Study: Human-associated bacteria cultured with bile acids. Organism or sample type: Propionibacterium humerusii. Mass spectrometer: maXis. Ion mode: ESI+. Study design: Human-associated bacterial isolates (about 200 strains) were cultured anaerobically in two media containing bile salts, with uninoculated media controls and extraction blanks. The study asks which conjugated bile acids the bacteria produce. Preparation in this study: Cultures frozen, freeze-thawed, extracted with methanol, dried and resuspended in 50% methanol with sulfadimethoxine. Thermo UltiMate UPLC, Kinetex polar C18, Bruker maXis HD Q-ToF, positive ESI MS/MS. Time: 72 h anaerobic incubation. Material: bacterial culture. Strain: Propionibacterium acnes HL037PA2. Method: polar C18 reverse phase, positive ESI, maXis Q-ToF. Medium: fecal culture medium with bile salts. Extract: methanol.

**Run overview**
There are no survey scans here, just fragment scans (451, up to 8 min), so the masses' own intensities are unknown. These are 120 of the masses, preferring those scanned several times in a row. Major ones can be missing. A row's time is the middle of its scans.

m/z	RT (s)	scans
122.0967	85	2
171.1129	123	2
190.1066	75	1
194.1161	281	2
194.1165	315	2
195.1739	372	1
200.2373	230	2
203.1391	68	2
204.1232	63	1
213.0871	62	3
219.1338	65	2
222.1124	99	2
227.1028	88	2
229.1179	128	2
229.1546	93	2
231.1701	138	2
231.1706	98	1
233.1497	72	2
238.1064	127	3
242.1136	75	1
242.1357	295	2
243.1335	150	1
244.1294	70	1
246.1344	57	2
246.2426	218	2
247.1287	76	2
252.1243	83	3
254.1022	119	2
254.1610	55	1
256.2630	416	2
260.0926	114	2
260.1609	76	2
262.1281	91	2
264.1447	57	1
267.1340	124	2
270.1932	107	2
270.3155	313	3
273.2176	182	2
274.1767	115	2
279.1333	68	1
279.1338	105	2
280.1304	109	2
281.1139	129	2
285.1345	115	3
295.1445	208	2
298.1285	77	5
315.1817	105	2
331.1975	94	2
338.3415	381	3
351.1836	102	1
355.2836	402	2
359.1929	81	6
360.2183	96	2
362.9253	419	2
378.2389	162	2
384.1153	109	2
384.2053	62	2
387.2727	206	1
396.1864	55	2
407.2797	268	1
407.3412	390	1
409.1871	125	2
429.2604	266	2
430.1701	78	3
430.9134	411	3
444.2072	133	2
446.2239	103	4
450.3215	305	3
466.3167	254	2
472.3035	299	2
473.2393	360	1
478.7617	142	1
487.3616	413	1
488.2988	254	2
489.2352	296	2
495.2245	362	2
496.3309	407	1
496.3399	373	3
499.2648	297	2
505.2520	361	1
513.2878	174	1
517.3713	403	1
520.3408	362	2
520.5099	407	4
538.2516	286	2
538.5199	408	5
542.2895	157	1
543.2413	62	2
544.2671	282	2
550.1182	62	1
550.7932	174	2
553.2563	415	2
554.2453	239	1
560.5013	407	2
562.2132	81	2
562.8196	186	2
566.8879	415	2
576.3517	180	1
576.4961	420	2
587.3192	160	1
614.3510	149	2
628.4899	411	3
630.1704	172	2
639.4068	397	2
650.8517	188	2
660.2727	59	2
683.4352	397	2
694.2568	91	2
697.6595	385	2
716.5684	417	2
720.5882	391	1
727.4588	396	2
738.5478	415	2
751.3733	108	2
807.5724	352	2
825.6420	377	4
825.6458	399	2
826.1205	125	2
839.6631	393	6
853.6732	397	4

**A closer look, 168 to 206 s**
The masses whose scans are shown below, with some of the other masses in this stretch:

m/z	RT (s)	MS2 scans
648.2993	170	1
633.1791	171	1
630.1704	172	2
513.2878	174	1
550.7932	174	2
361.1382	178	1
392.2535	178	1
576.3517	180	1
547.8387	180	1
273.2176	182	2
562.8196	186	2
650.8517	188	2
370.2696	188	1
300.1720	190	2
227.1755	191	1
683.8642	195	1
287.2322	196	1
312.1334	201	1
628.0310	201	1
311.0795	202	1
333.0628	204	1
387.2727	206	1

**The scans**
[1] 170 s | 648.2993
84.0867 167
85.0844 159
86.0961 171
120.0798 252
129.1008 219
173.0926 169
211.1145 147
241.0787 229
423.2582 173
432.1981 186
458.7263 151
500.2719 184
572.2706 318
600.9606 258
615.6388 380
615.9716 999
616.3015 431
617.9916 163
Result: By mass alone: 120.0798 C8H10N+, 86.0961 C5H12N+. Formula: undetermined. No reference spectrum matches.

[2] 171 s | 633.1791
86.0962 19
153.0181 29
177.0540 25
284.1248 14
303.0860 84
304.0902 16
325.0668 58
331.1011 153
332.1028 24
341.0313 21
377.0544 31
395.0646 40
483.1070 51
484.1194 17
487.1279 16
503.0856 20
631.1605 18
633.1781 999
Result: By mass alone: 86.0962 C5H12N+. Formula: undetermined. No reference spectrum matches.

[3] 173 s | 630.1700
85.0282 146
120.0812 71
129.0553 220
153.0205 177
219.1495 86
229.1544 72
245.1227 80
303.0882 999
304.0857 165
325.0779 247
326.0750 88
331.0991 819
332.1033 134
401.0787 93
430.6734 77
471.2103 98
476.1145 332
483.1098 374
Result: By mass alone: 129.0553 C6H9O3+, 120.0812 C8H10N+, 85.0282 C4H5O2+. Formula: undetermined. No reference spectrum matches.

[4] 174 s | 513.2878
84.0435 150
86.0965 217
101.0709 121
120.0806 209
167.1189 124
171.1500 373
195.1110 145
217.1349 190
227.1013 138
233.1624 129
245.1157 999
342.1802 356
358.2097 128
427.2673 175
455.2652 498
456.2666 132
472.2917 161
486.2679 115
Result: By mass alone: 171.1500 C9H19N2O+, 120.0806 C8H10N+, 101.0709 C4H9N2O+, 86.0965 C5H12N+, 84.0435 C4H6NO+. Formula: undetermined. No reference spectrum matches.

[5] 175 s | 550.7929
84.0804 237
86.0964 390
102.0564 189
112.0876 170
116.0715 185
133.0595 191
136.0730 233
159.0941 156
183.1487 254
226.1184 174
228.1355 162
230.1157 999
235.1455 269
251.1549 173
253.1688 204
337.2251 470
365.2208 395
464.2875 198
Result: By mass alone: 116.0715 C5H10NO2+, 86.0964 C5H12N+, 84.0804 C5H10N+. Formula: undetermined. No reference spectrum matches.

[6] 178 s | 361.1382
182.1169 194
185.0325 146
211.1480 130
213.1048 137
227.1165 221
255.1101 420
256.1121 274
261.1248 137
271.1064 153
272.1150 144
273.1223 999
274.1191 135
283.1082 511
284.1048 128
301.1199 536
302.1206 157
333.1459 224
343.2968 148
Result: Tentative composition C18H21N2O6+. A better scan would help confirm this. Confidence 0.77.
Peak formulas, by exact mass: 182.1169 C10H16NO2+ (C8H5NO4 lost) | 185.0325 C7H7NO5+• | 211.1480 C16H19+ (C2H2N2O6 lost) | 227.1165 C14H15N2O+ (C4H6O5 lost) | 255.1101 C12H17NO5+• | 271.1064 C15H15N2O3+ (C3H6O3 lost) | 272.1150 C15H16N2O3+• | 273.1223 C15H17N2O3+ (C3H4O3 lost) | 274.1191 C16H18O4+• | 283.1082 C16H15N2O3+ (C2H6O3 lost) | 284.1048 C17H16O4+• | 333.1459 C17H21N2O5+ (CO lost)

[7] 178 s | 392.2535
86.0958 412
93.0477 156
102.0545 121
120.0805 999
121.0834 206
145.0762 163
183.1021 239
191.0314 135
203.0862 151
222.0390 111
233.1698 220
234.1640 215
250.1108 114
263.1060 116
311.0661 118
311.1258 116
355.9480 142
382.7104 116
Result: Tentative composition C21H34N3O4+. Confidence 0.63.
Chance of each structure for C21H33N3O4 [M+H]+: Ile-Phe-Leu, CCC(C)C(N)C(=O)NC(Cc1ccccc1)C(=O)NC(CC(C)C)C(=O)O (14%) | Leu-Phe-Leu, CC(C)CC(N)C(=O)NC(Cc1ccccc1)C(=O)NC(CC(C)C)C(=O)O (10%) | Leu-Leu-Phe, CC(C)CC(N)C(=O)NC(CC(C)C)C(=O)NC(Cc1ccccc1)C(=O)O (6%) | Ile-Phe-Ile, CCC(C)C(N)C(=O)NC(Cc1ccccc1)C(=O)NC(C(=O)O)C(C)CC (4%) | Leu-Phe-Ile, CCC(C)C(NC(=O)C(Cc1ccccc1)NC(=O)C(N)CC(C)C)C(=O)O (4%) | none of these (62%)
Peak formulas, by exact mass: 86.0958 C5H12N+ | 102.0545 C4H8NO2+ | 120.0805 C8H10N+ | 145.0762 C9H9N2+ | 183.1021 C10H15O3+ | 191.0314 C8H5N3O3+• | 203.0862 C16H11+

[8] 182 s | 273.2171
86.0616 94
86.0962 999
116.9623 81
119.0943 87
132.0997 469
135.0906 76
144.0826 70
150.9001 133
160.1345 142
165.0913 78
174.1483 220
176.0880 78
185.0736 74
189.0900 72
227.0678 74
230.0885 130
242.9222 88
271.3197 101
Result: Tentative composition C14H29N2O3+. Confidence 0.59. Likely class: Carboxylic acids and derivatives.
Chance of each structure for C14H28N2O3 [M+H]+: 2-(heptylcarbamoylamino)-4-methylpentanoic acid, CCCCCCCNC(=O)NC(CC(C)C)C(=O)O (15%) | 2-(heptan-2-ylcarbamoylamino)-4-methylpentanoic acid, CCCCCC(C)NC(=O)NC(CC(C)C)C(=O)O (10%) | none of these (75%)
Peak formulas, by exact mass: 86.0962 C5H12N+ (C9H17NO3 lost) | 135.0906 C8H11N2+ | 174.1483 C9H20NO2+ (C5H9NO lost)

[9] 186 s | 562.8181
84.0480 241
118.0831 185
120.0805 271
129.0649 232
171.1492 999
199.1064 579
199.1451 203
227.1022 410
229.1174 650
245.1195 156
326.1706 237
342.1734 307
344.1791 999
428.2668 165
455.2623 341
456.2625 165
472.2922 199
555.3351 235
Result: By mass alone: 129.0649 C5H9N2O2+, 120.0805 C8H10N+. Formula: undetermined. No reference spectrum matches.

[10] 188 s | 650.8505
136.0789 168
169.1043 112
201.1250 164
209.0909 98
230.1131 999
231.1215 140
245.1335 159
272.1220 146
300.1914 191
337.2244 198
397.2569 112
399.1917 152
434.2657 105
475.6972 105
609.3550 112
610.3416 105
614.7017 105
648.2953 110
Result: Formula: undetermined. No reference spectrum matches.

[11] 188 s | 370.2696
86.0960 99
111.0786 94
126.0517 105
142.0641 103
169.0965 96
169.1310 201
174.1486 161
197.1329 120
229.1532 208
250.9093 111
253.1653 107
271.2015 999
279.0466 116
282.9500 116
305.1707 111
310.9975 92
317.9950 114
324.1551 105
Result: Tentative composition C19H36N3O4+. Confidence 0.53.
Peak formulas, by exact mass: 86.0960 C5H12N+ | 142.0641 C10H8N+ | 169.0965 C8H13N2O2+ | 174.1486 C9H20NO2+ (C10H16N2O2 lost) | 197.1329 C15H17+ | 229.1532 C11H21N2O3+ (C8H15NO lost) | 271.2015 C14H27N2O3+ (C5H9NO lost)

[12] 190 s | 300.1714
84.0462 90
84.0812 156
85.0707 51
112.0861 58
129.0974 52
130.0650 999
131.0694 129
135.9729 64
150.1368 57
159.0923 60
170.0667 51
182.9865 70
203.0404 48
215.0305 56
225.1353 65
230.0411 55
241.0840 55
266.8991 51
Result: Likely formula C17H21N3O2 ([M+H]+, ion C17H22N3O2+). Confidence 0.80.
Peak formulas, by exact mass: 84.0812 C5H10N+ | 112.0861 C5H10N3+ (C12H12O2 lost) | 130.0650 C9H8N+ (C8H14N2O2 lost) | 159.0923 C10H11N2+ (C7H11NO2 lost)

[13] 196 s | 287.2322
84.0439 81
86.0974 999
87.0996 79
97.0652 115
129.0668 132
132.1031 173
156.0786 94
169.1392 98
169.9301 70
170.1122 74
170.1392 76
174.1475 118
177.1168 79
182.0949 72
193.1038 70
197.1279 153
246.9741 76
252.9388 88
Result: Tentative composition C15H31N2O3+.

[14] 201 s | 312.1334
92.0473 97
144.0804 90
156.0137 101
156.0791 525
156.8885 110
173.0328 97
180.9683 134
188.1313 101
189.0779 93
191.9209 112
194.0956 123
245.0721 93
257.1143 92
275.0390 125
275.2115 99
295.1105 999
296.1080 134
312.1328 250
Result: Ion formula C17H18N3O3+; adduct and structure open. A better scan would help confirm this.

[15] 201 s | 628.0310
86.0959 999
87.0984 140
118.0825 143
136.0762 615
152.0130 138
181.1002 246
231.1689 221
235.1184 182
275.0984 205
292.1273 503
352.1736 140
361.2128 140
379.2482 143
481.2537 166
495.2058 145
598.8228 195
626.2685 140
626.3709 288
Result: By mass alone: 136.0762 C8H10NO+, 86.0959 C5H12N+. Formula: undetermined. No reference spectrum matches.

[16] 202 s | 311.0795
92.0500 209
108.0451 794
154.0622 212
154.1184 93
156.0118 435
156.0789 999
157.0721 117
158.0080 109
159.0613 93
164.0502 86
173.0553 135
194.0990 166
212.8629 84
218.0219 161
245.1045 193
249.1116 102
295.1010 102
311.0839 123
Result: Tentatively Sulfadimethoxine, COc1cc(NS(=O)(=O)c2ccc(N)cc2)nc(OC)n1 (C12H14N4O4S, [M+H]+). Confidence 0.56. Likely class: Benzene and substituted derivatives.
Chance of each structure for C12H14N4O4S [M+H]+: Sulfadimethoxine, COc1cc(NS(=O)(=O)c2ccc(N)cc2)nc(OC)n1 (56%) | Sulfadoxine, COc1ncnc(NS(=O)(=O)c2ccc(N)cc2)c1OC (10%) | sulphamoprine, COc1cc(OC)nc(NS(=O)(=O)c2ccc(N)cc2)n1 (7%) | none of these (27%)
Peak formulas, by exact mass: 92.0500 C6H6N+ | 108.0451 C6H6NO+ | 154.0622 C8H10O3+• | 156.0118 C6H6NO2S+ (C6H9N3O2 lost) | 157.0721 C5H9N4O2+ (C7H6O2S lost) | 173.0553 C6H9N2O4+ (C6H6N2S lost) | 218.0219 C6H8N3O4S+ (C6H7N lost) | 245.1045 C12H13N4O2+ (H2O2S lost) | 249.1116 C12H15N3O3+• | 311.0839 C12H15N4O4S+ precursor

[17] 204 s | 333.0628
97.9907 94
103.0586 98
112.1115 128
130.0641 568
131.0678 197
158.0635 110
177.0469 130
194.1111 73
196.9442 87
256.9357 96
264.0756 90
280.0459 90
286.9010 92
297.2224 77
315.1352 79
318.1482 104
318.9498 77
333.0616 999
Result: Appears at about the same time as scan 16, and together they fit one molecule, C12H14N4O4S, as [M+H]+ there and [M+Na]+ here. So this ion is probably C12H14N4NaO4S+.

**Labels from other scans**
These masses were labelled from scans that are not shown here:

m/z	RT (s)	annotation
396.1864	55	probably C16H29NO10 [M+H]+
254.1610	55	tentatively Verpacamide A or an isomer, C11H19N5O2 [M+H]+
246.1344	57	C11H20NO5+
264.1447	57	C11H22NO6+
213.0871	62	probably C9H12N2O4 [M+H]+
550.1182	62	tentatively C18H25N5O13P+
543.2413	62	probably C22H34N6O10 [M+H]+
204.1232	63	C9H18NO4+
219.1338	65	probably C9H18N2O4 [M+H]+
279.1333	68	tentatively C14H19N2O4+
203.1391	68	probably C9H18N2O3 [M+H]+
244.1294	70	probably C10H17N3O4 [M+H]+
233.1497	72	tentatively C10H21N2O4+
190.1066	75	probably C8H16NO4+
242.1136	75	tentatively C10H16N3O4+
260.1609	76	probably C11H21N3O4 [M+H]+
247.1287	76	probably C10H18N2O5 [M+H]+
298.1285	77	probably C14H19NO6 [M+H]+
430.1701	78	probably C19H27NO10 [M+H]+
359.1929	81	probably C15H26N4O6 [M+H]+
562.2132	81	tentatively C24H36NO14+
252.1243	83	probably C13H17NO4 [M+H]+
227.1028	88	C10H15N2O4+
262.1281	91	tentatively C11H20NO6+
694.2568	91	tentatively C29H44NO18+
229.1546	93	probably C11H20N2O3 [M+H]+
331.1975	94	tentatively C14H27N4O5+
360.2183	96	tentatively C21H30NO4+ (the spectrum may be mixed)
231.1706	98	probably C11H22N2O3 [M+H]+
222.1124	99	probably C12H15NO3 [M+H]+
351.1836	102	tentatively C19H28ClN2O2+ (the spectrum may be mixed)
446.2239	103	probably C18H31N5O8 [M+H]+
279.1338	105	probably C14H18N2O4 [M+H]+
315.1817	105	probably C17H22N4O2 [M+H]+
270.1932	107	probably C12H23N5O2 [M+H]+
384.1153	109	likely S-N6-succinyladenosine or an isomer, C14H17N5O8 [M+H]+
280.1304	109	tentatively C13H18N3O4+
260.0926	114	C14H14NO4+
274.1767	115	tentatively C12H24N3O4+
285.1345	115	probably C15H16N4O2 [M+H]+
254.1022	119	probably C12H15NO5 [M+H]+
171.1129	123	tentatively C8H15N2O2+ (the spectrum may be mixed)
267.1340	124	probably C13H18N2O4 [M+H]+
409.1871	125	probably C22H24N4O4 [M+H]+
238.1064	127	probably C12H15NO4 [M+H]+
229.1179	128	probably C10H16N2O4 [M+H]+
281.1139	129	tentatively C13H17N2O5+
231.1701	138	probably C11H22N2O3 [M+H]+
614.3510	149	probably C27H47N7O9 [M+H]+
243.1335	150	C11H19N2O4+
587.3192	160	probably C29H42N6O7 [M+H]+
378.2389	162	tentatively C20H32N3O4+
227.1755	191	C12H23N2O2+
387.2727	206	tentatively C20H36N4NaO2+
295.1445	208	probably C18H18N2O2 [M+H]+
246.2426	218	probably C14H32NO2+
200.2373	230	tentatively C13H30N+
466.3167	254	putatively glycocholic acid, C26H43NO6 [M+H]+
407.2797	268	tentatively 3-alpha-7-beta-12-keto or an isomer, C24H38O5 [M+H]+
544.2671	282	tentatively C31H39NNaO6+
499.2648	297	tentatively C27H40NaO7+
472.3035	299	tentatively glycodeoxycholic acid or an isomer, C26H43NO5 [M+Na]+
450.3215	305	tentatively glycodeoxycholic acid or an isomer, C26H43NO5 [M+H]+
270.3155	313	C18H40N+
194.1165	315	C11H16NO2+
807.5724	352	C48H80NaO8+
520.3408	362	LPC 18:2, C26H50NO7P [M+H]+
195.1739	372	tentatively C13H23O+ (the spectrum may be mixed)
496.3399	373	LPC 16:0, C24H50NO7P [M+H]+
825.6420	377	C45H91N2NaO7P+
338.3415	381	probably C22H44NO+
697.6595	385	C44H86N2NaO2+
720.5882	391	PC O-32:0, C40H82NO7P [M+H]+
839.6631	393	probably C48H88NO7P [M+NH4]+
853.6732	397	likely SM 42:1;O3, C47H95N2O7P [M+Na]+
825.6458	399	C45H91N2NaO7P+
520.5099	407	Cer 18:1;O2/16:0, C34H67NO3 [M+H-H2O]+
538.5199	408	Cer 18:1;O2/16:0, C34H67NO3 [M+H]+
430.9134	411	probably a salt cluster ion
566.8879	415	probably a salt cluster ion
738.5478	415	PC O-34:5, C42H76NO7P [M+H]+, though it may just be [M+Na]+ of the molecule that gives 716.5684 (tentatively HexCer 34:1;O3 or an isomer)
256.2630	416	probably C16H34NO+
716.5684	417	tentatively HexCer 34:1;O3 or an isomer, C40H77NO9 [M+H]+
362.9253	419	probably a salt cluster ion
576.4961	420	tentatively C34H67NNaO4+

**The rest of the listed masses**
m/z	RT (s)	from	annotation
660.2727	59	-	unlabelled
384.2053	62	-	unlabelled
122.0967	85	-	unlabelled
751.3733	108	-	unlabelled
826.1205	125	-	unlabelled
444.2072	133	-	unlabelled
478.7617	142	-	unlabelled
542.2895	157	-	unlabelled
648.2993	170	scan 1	unlabelled
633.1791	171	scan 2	unlabelled
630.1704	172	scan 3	unlabelled
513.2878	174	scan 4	unlabelled
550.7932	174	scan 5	unlabelled
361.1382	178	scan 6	tentatively C18H21N2O6+
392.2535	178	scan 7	tentatively C21H34N3O4+
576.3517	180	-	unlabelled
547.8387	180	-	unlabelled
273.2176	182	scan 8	tentatively C14H29N2O3+
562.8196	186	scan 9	unlabelled
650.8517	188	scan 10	unlabelled
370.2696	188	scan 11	tentatively C19H36N3O4+
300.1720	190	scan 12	probably C17H21N3O2 [M+H]+
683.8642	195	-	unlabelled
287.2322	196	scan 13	tentatively C15H31N2O3+
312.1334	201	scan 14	probably C17H18N3O3+
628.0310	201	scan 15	unlabelled
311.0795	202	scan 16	tentatively Sulfadimethoxine, C12H14N4O4S [M+H]+, often an added standard
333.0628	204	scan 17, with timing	probably [M+Na]+ of the molecule that gives 311.0795 (tentatively Sulfadimethoxine), often an added standard
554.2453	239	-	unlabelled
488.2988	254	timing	probably [M+Na]+ of the molecule that gives 466.3167 (putatively glycocholic acid)
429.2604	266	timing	probably [M+Na]+ of the molecule that gives 407.2797 (tentatively 3-alpha-7-beta-12-keto or an isomer)
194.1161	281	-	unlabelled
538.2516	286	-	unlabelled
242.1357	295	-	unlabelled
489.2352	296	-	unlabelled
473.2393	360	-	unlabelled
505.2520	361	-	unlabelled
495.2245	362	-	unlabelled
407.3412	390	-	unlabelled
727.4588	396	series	likely an ethoxylated polymer, one of a series 44.026 Da apart in neutral mass
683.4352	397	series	likely an ethoxylated polymer, one of a series 44.026 Da apart in neutral mass
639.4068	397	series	likely an ethoxylated polymer, one of a series 44.026 Da apart in neutral mass
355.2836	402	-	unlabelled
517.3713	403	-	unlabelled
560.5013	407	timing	probably [M+Na]+ of the molecule that gives 538.5199 (Cer 18:1;O2/16:0)
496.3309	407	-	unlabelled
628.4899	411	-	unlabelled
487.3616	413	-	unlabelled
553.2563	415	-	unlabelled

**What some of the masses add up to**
- At 202 s, 2 masses probably come from one molecule, tentatively Sulfadimethoxine (C12H14N4O4S), often an added standard: 311.0795 [M+H]+ and 333.0628 [M+Na]+.
- At 254 s, 2 masses probably come from one molecule, putatively glycocholic acid (C26H43NO6): 466.3167 [M+H]+ and 488.2988 [M+Na]+.
- At 268 s, 2 masses probably come from one molecule, tentatively 3-alpha-7-beta-12-keto or an isomer (C24H38O5): 407.2797 [M+H]+ and 429.2604 [M+Na]+.
- At 408 s, 2 masses probably come from one molecule, Cer 18:1;O2/16:0 (C34H67NO3): 538.5199 [M+H]+ and 560.5013 [M+Na]+.